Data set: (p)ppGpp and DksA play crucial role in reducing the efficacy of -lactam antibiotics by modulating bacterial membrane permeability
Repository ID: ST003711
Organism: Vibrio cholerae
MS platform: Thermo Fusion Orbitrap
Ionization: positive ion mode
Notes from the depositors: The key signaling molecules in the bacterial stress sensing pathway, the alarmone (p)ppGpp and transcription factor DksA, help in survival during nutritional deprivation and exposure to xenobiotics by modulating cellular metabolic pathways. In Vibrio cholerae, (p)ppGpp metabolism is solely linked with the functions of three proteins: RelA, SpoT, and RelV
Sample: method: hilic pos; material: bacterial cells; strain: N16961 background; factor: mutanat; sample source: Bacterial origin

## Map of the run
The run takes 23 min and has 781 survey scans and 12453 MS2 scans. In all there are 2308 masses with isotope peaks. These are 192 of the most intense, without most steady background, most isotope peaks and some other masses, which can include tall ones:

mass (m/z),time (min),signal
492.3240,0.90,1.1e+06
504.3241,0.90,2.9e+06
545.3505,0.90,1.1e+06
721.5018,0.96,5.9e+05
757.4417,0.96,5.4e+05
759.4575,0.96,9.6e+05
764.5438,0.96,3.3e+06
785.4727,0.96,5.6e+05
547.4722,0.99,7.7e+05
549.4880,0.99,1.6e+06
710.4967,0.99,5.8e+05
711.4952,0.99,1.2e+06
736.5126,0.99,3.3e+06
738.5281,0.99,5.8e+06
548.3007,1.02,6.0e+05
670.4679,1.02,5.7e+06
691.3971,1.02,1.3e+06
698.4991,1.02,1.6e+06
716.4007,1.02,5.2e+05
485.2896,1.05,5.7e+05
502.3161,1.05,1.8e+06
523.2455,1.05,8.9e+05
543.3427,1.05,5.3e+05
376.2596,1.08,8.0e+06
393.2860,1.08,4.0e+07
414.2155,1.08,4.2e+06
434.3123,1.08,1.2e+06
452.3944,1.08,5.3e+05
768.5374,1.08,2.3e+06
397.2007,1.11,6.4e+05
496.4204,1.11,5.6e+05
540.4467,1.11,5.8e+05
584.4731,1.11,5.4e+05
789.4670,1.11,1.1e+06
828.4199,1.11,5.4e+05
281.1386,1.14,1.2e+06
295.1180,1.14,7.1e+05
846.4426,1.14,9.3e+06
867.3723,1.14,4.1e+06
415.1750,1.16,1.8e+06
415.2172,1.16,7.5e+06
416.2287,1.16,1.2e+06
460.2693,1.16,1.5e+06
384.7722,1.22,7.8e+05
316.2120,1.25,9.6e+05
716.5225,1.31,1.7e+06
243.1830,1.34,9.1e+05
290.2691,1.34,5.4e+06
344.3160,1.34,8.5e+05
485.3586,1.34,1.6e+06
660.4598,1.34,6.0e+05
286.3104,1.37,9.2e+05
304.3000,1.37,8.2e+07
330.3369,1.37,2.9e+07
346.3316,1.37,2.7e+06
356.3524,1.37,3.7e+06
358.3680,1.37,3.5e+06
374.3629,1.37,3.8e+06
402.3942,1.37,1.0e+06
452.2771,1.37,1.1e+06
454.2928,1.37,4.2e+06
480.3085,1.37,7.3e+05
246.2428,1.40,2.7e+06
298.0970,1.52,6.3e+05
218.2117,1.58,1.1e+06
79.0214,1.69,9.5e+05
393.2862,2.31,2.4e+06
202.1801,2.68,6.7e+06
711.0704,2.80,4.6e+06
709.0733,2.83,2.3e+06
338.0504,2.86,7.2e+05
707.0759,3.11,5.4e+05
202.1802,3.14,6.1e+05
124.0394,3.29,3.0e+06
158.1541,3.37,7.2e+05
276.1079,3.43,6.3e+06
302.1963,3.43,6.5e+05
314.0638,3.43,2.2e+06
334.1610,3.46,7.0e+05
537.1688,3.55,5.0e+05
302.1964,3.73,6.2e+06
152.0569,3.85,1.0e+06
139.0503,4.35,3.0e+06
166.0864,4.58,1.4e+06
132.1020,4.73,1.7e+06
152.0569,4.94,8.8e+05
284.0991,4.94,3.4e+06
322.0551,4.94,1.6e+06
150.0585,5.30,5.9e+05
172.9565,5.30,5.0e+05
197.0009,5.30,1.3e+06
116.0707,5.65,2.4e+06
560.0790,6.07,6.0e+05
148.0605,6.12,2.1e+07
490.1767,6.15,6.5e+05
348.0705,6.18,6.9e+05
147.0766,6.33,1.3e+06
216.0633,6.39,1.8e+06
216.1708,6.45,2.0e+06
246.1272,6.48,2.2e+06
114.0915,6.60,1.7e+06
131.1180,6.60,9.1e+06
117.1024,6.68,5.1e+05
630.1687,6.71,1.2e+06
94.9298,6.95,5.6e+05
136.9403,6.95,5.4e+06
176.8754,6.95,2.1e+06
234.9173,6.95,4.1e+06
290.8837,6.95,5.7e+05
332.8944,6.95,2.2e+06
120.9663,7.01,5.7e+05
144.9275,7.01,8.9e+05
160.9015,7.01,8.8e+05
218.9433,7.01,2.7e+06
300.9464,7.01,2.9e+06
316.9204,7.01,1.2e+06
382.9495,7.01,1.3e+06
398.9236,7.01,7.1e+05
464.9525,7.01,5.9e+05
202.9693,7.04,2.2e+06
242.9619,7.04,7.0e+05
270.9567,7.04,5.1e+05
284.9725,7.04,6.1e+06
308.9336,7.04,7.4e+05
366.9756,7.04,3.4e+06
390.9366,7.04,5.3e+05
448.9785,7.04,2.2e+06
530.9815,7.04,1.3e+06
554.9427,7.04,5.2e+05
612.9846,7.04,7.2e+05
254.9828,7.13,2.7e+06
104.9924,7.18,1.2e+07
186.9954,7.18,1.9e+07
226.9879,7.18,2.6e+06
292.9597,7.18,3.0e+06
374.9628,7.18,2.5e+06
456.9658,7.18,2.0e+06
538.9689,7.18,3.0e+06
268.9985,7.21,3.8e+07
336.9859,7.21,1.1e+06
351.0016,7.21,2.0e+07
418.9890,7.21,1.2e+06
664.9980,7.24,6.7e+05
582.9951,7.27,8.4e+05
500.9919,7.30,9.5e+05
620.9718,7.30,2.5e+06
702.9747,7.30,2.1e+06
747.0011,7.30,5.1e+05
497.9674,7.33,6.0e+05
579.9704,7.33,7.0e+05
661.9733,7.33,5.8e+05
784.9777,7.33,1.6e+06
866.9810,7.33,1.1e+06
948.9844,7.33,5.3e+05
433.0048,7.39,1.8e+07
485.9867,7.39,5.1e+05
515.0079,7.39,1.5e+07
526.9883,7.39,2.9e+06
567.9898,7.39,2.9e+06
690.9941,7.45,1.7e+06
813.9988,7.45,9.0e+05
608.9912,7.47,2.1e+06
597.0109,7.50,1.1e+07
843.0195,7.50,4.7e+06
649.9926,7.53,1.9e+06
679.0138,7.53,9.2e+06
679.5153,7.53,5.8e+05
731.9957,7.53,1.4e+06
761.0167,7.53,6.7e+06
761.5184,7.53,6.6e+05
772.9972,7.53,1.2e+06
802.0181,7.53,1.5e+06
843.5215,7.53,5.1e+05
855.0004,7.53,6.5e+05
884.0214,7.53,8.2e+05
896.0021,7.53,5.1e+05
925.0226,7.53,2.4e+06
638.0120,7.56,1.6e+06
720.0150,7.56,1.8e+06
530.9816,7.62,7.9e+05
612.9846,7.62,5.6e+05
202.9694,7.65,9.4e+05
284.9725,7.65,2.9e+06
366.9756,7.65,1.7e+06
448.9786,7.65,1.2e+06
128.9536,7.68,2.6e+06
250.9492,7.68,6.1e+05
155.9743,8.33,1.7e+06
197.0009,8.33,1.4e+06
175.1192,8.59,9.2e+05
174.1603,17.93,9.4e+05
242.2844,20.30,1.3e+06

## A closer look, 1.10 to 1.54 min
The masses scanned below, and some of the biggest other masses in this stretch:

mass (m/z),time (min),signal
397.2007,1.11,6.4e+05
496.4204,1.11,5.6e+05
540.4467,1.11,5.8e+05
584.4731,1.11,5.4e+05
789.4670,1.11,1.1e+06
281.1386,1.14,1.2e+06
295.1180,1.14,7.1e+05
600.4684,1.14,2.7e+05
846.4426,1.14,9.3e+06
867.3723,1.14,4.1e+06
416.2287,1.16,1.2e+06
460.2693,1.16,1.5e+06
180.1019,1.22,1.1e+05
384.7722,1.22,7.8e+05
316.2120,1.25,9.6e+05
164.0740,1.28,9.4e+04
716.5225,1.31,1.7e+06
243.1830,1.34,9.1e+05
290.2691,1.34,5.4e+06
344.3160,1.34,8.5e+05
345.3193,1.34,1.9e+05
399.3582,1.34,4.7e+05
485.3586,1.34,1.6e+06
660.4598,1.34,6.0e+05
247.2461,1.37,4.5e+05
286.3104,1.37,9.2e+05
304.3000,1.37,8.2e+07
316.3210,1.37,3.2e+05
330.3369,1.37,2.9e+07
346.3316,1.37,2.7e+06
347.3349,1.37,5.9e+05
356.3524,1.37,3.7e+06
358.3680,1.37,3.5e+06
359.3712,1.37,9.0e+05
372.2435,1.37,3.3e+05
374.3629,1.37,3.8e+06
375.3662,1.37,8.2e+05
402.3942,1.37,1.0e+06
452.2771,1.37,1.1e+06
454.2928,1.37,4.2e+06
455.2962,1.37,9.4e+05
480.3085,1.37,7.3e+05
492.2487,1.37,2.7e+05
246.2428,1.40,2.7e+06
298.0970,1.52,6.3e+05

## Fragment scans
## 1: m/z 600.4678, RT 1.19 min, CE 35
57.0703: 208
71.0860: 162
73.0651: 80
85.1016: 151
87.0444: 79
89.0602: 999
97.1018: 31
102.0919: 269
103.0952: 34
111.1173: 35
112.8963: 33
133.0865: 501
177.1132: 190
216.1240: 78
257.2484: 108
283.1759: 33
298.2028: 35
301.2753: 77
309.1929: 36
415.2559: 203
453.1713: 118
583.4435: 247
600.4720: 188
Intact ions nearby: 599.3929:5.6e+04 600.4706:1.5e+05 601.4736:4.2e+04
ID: The ion is C30H66NO10+. Confidence 1.00. Likely class: Organooxygen compounds.
Fragment ions:
57.0703 C4H9+
71.0860 C5H11+
73.0651 C4H9O+
85.1016 C6H13+
87.0444 C4H7O2+
89.0602 C4H9O2+
133.0865 C6H13O3+
177.1132 C8H17O4+
216.1240 C10H18NO4+
257.2484 C16H33O2+
301.2753 C18H37O3+
415.2559 C18H39O10+
583.4435 C30H63O10+
600.4720 C30H66NO10+ precursor

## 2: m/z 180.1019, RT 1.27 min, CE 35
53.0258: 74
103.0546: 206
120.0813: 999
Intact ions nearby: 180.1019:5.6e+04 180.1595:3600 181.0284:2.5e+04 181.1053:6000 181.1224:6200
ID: Likely formula C10H13NO2 ([M+H]+, ion C10H14NO2+). Confidence 0.83.
Fragment ions:
103.0546 C8H7+
120.0813 C8H10N+
Candidates for C10H13NO2 [M+H]+, with the chance of each:
Methyl l-phenylalaninate, COC(=O)C(N)Cc1ccccc1 0.34
none of these 0.66

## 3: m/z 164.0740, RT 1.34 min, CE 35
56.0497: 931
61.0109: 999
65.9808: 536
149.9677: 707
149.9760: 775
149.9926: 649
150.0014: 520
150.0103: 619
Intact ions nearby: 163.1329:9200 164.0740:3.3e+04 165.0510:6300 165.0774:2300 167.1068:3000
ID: Ion formula probably C6H14NO2S+. Much of the strong signal is not assigned to this ion.

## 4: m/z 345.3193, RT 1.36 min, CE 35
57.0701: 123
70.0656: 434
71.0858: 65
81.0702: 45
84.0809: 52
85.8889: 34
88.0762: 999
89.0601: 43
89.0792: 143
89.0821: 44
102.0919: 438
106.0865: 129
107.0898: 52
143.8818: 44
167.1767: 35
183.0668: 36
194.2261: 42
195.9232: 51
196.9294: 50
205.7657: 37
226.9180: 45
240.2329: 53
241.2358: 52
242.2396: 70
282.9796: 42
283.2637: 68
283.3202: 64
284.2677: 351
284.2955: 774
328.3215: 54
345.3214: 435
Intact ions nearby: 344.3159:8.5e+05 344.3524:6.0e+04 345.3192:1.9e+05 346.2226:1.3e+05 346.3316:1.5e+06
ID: [M+H]+ of C20H41NO3; a weak lead is N,N-bis(2-hydroxyethyl)hexadecanamide, CCCCCCCCCCCCCCCC(=O)N(CCO)CCO or something close to it. The selected precursor is its M+1 isotope peak. Confidence 0.60.

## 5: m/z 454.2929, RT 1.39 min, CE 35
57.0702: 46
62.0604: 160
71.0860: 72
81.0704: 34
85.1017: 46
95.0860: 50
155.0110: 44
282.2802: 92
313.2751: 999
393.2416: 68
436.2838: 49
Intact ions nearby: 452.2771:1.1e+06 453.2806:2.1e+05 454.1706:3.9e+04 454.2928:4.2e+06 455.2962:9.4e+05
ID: Level 3: LPE 16:0 | C21H44NO7P | [M+H]+. The spectrum gives chain length, not branching or attachment site.
Fragment ions:
57.0702 C4H9+
62.0604 C2H8NO+
71.0860 C5H11+
85.1017 C6H13+
95.0860 C7H11+
155.0110 C3H8O5P+
282.2802 C18H36NO+
313.2751 C19H37O3+
393.2416 C19H38O6P+
436.2838 C21H43NO6P+

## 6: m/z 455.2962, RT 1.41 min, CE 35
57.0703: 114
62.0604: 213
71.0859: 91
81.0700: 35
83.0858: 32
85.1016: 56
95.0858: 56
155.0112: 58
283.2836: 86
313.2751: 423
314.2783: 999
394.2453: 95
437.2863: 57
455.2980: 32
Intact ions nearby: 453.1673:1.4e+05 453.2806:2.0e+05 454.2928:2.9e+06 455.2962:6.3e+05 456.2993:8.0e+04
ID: The ion is C21H45NO7P+. The selected precursor is its M+1 isotope peak.

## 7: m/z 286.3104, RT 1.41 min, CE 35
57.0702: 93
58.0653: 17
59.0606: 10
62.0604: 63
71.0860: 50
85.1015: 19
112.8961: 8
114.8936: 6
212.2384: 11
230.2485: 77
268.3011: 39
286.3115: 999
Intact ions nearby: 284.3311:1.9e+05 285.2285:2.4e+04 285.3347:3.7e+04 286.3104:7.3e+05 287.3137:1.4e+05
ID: Likely formula C18H39NO ([M+H]+, ion C18H40NO+). Confidence 0.89.
Fragment ions:
57.0702 C4H9+
58.0653 C3H8N+
62.0604 C2H8NO+
71.0860 C5H11+
85.1015 C6H13+
212.2384 C14H30N+
230.2485 C14H32NO+
268.3011 C18H38N+
286.3115 C18H40NO+ precursor

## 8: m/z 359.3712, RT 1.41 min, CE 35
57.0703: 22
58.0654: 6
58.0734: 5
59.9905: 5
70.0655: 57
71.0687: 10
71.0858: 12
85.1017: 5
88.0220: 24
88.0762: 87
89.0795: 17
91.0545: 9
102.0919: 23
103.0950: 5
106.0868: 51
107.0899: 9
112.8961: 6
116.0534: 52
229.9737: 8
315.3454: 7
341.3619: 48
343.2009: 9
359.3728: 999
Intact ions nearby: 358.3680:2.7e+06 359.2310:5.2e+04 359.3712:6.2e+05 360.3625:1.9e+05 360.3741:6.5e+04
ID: The ion is C22H48NO2+. The selected precursor is its M+1 isotope peak. Confidence 0.97.

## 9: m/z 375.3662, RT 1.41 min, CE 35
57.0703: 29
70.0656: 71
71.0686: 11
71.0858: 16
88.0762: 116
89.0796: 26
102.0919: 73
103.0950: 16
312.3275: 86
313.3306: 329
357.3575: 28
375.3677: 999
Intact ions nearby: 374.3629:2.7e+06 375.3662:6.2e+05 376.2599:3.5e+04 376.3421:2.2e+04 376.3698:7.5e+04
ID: The ion is C22H48NO3+. The selected precursor is its M+1 isotope peak. Confidence 0.98.

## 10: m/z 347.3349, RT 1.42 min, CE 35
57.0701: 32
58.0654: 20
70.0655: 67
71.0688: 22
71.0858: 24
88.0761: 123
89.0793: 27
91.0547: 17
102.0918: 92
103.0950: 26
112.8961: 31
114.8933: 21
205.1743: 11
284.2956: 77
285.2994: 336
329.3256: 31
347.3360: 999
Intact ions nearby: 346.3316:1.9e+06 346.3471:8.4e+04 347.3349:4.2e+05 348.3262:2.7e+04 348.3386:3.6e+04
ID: The ion is C20H44NO3+. The selected precursor is its M+1 isotope peak. Confidence 0.96.

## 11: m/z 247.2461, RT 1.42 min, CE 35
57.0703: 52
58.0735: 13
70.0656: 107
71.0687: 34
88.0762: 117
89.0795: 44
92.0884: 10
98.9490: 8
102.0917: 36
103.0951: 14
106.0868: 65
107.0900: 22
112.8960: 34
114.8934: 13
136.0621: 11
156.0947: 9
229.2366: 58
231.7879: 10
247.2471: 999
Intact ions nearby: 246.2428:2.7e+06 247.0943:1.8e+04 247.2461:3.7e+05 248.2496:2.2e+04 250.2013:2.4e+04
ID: The ion is C14H32NO2+. The selected precursor is its M+1 isotope peak. Confidence 0.97.

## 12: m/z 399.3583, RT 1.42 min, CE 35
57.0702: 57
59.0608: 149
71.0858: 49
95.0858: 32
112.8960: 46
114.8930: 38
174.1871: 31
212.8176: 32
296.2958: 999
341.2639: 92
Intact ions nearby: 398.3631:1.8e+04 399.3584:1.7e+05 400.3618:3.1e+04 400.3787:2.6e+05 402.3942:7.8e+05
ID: [M+H]+ of C23H46N2O3; probably pendecamaine, CCCCCCCCCCCCCCCC(=O)NCCC[N+](C)(C)CC(=O)[O-] or a near isomer. Confidence 0.77.
Fragment ions:
57.0702 C4H9+
59.0608 C2H7N2+
71.0858 C5H11+
296.2958 C19H38NO+

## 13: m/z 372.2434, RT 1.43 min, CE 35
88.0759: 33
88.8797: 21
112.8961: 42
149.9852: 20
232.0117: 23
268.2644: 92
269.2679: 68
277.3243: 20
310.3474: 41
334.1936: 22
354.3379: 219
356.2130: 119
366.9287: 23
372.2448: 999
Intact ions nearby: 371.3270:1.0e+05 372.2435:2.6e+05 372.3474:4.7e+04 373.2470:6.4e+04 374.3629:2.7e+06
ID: The ion is C25H30N3+. A better scan would help confirm this.

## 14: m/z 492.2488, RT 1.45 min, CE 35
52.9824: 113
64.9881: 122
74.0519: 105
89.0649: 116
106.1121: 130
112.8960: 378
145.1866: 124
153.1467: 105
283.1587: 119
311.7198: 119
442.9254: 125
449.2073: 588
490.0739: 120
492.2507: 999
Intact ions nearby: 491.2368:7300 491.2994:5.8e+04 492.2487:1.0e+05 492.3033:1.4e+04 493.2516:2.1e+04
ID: Elutes with scan 5, and together they fit one molecule, C21H44NO7P, as [M+H]+ there and [M+K]+ here. So this ion is probably C21H44KNO7P+.

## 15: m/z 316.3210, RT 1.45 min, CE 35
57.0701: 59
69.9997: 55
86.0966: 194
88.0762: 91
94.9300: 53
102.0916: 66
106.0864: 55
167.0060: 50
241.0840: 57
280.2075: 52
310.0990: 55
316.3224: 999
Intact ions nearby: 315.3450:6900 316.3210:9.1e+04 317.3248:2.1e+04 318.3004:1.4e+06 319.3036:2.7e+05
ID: Ion formula probably C19H42NO2+. Confidence 0.66.
Fragment ions:
57.0701 C4H9+
316.3224 C19H42NO2+ precursor

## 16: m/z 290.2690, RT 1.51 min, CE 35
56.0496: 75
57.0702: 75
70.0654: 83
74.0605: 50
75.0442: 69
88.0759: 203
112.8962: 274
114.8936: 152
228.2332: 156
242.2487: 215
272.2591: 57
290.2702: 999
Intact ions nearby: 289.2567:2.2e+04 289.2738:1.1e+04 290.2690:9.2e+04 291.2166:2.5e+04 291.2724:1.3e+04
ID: The ion is C16H36NO3+. Confidence 0.97.
Fragment ions:
56.0496 C3H6N+
57.0702 C4H9+
70.0654 C4H8N+
74.0605 C3H8NO+
75.0442 C3H7O2+
88.0759 C4H10NO+
228.2332 C14H30NO+
242.2487 C15H32NO+
272.2591 C16H34NO2+
290.2702 C16H36NO3+ precursor
Candidates, with the chance of each:
2-[decyl-[2-(2-hydroxyethoxy)ethyl]amino]ethanol, CCCCCCCCCCN(CCO)CCOCCO as [M+H]+ 0.21
decyl-tris(2-hydroxyethyl)azanium, CCCCCCCCCC[N+](CCO)(CCO)CCO as [M]+ 0.15
N,N-bis(2-hydroxyethyl)dodecan-1-amine oxide, CCCCCCCCCCCC[N+]([O-])(CCO)CCO as [M+H]+ 0.04
none of these 0.60

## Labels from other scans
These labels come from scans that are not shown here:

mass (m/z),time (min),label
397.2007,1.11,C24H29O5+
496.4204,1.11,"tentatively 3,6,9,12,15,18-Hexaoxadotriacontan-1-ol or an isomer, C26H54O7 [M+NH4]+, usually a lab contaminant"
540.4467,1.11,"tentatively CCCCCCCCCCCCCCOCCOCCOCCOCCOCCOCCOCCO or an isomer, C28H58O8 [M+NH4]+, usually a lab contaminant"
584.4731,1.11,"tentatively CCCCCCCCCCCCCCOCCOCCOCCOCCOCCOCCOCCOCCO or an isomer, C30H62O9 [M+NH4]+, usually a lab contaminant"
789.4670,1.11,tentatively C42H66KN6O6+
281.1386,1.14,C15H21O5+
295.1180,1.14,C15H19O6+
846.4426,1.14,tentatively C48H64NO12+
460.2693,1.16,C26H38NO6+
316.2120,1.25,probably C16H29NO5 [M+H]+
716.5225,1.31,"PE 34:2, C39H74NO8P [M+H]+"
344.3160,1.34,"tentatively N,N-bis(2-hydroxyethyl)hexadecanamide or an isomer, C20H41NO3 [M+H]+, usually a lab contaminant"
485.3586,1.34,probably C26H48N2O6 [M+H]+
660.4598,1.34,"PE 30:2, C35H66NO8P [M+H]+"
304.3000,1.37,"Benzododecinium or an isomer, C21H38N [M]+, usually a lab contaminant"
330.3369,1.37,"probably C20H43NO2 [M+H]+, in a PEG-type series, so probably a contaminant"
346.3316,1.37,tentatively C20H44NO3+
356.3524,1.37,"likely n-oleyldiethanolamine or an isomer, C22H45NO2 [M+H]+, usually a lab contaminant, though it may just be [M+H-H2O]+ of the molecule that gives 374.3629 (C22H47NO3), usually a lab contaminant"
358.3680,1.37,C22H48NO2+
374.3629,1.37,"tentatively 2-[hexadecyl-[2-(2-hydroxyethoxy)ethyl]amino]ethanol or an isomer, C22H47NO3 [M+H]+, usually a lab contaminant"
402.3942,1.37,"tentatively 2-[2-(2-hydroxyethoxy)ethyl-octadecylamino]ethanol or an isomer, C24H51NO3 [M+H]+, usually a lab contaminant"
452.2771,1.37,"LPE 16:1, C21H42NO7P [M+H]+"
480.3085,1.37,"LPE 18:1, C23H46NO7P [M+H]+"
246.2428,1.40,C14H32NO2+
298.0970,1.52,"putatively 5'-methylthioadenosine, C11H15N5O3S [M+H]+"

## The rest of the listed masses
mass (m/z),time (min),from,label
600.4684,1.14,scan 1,"C30H66NO10+, in a PEG-type series, so probably a contaminant"
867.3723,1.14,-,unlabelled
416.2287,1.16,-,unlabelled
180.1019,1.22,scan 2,probably C10H13NO2 [M+H]+
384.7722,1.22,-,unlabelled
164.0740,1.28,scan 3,tentatively C6H14NO2S+ (the spectrum may be mixed)
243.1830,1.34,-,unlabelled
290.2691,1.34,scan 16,C16H36NO3+
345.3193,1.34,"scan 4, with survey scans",probably an isotope peak of 344.3160
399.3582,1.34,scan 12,"likely pendecamaine or an isomer, C23H46N2O3 [M+H]+, usually a lab contaminant"
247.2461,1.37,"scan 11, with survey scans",probably an isotope peak of 246.2428
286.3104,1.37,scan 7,"probably C18H39NO [M+H]+, in a PEG-type series, so probably a contaminant"
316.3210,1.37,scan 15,tentatively C19H42NO2+
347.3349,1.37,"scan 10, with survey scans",probably an isotope peak of 346.3316
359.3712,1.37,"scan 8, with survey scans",probably an isotope peak of 358.3680
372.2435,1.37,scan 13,probably C25H30N3+
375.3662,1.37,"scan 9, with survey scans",probably an isotope peak of 374.3629
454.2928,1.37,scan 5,"LPE 16:0, C21H44NO7P [M+H]+"
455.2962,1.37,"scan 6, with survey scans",probably an isotope peak of 454.2928
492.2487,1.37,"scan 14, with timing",probably [M+K]+ of the molecule that gives 454.2928 (LPE 16:0)

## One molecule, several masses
- At 1.37 min, 2 masses probably come from one molecule, LPE 16:0 (C21H44NO7P): 454.2928 [M+H]+ and 492.2487 [M+K]+.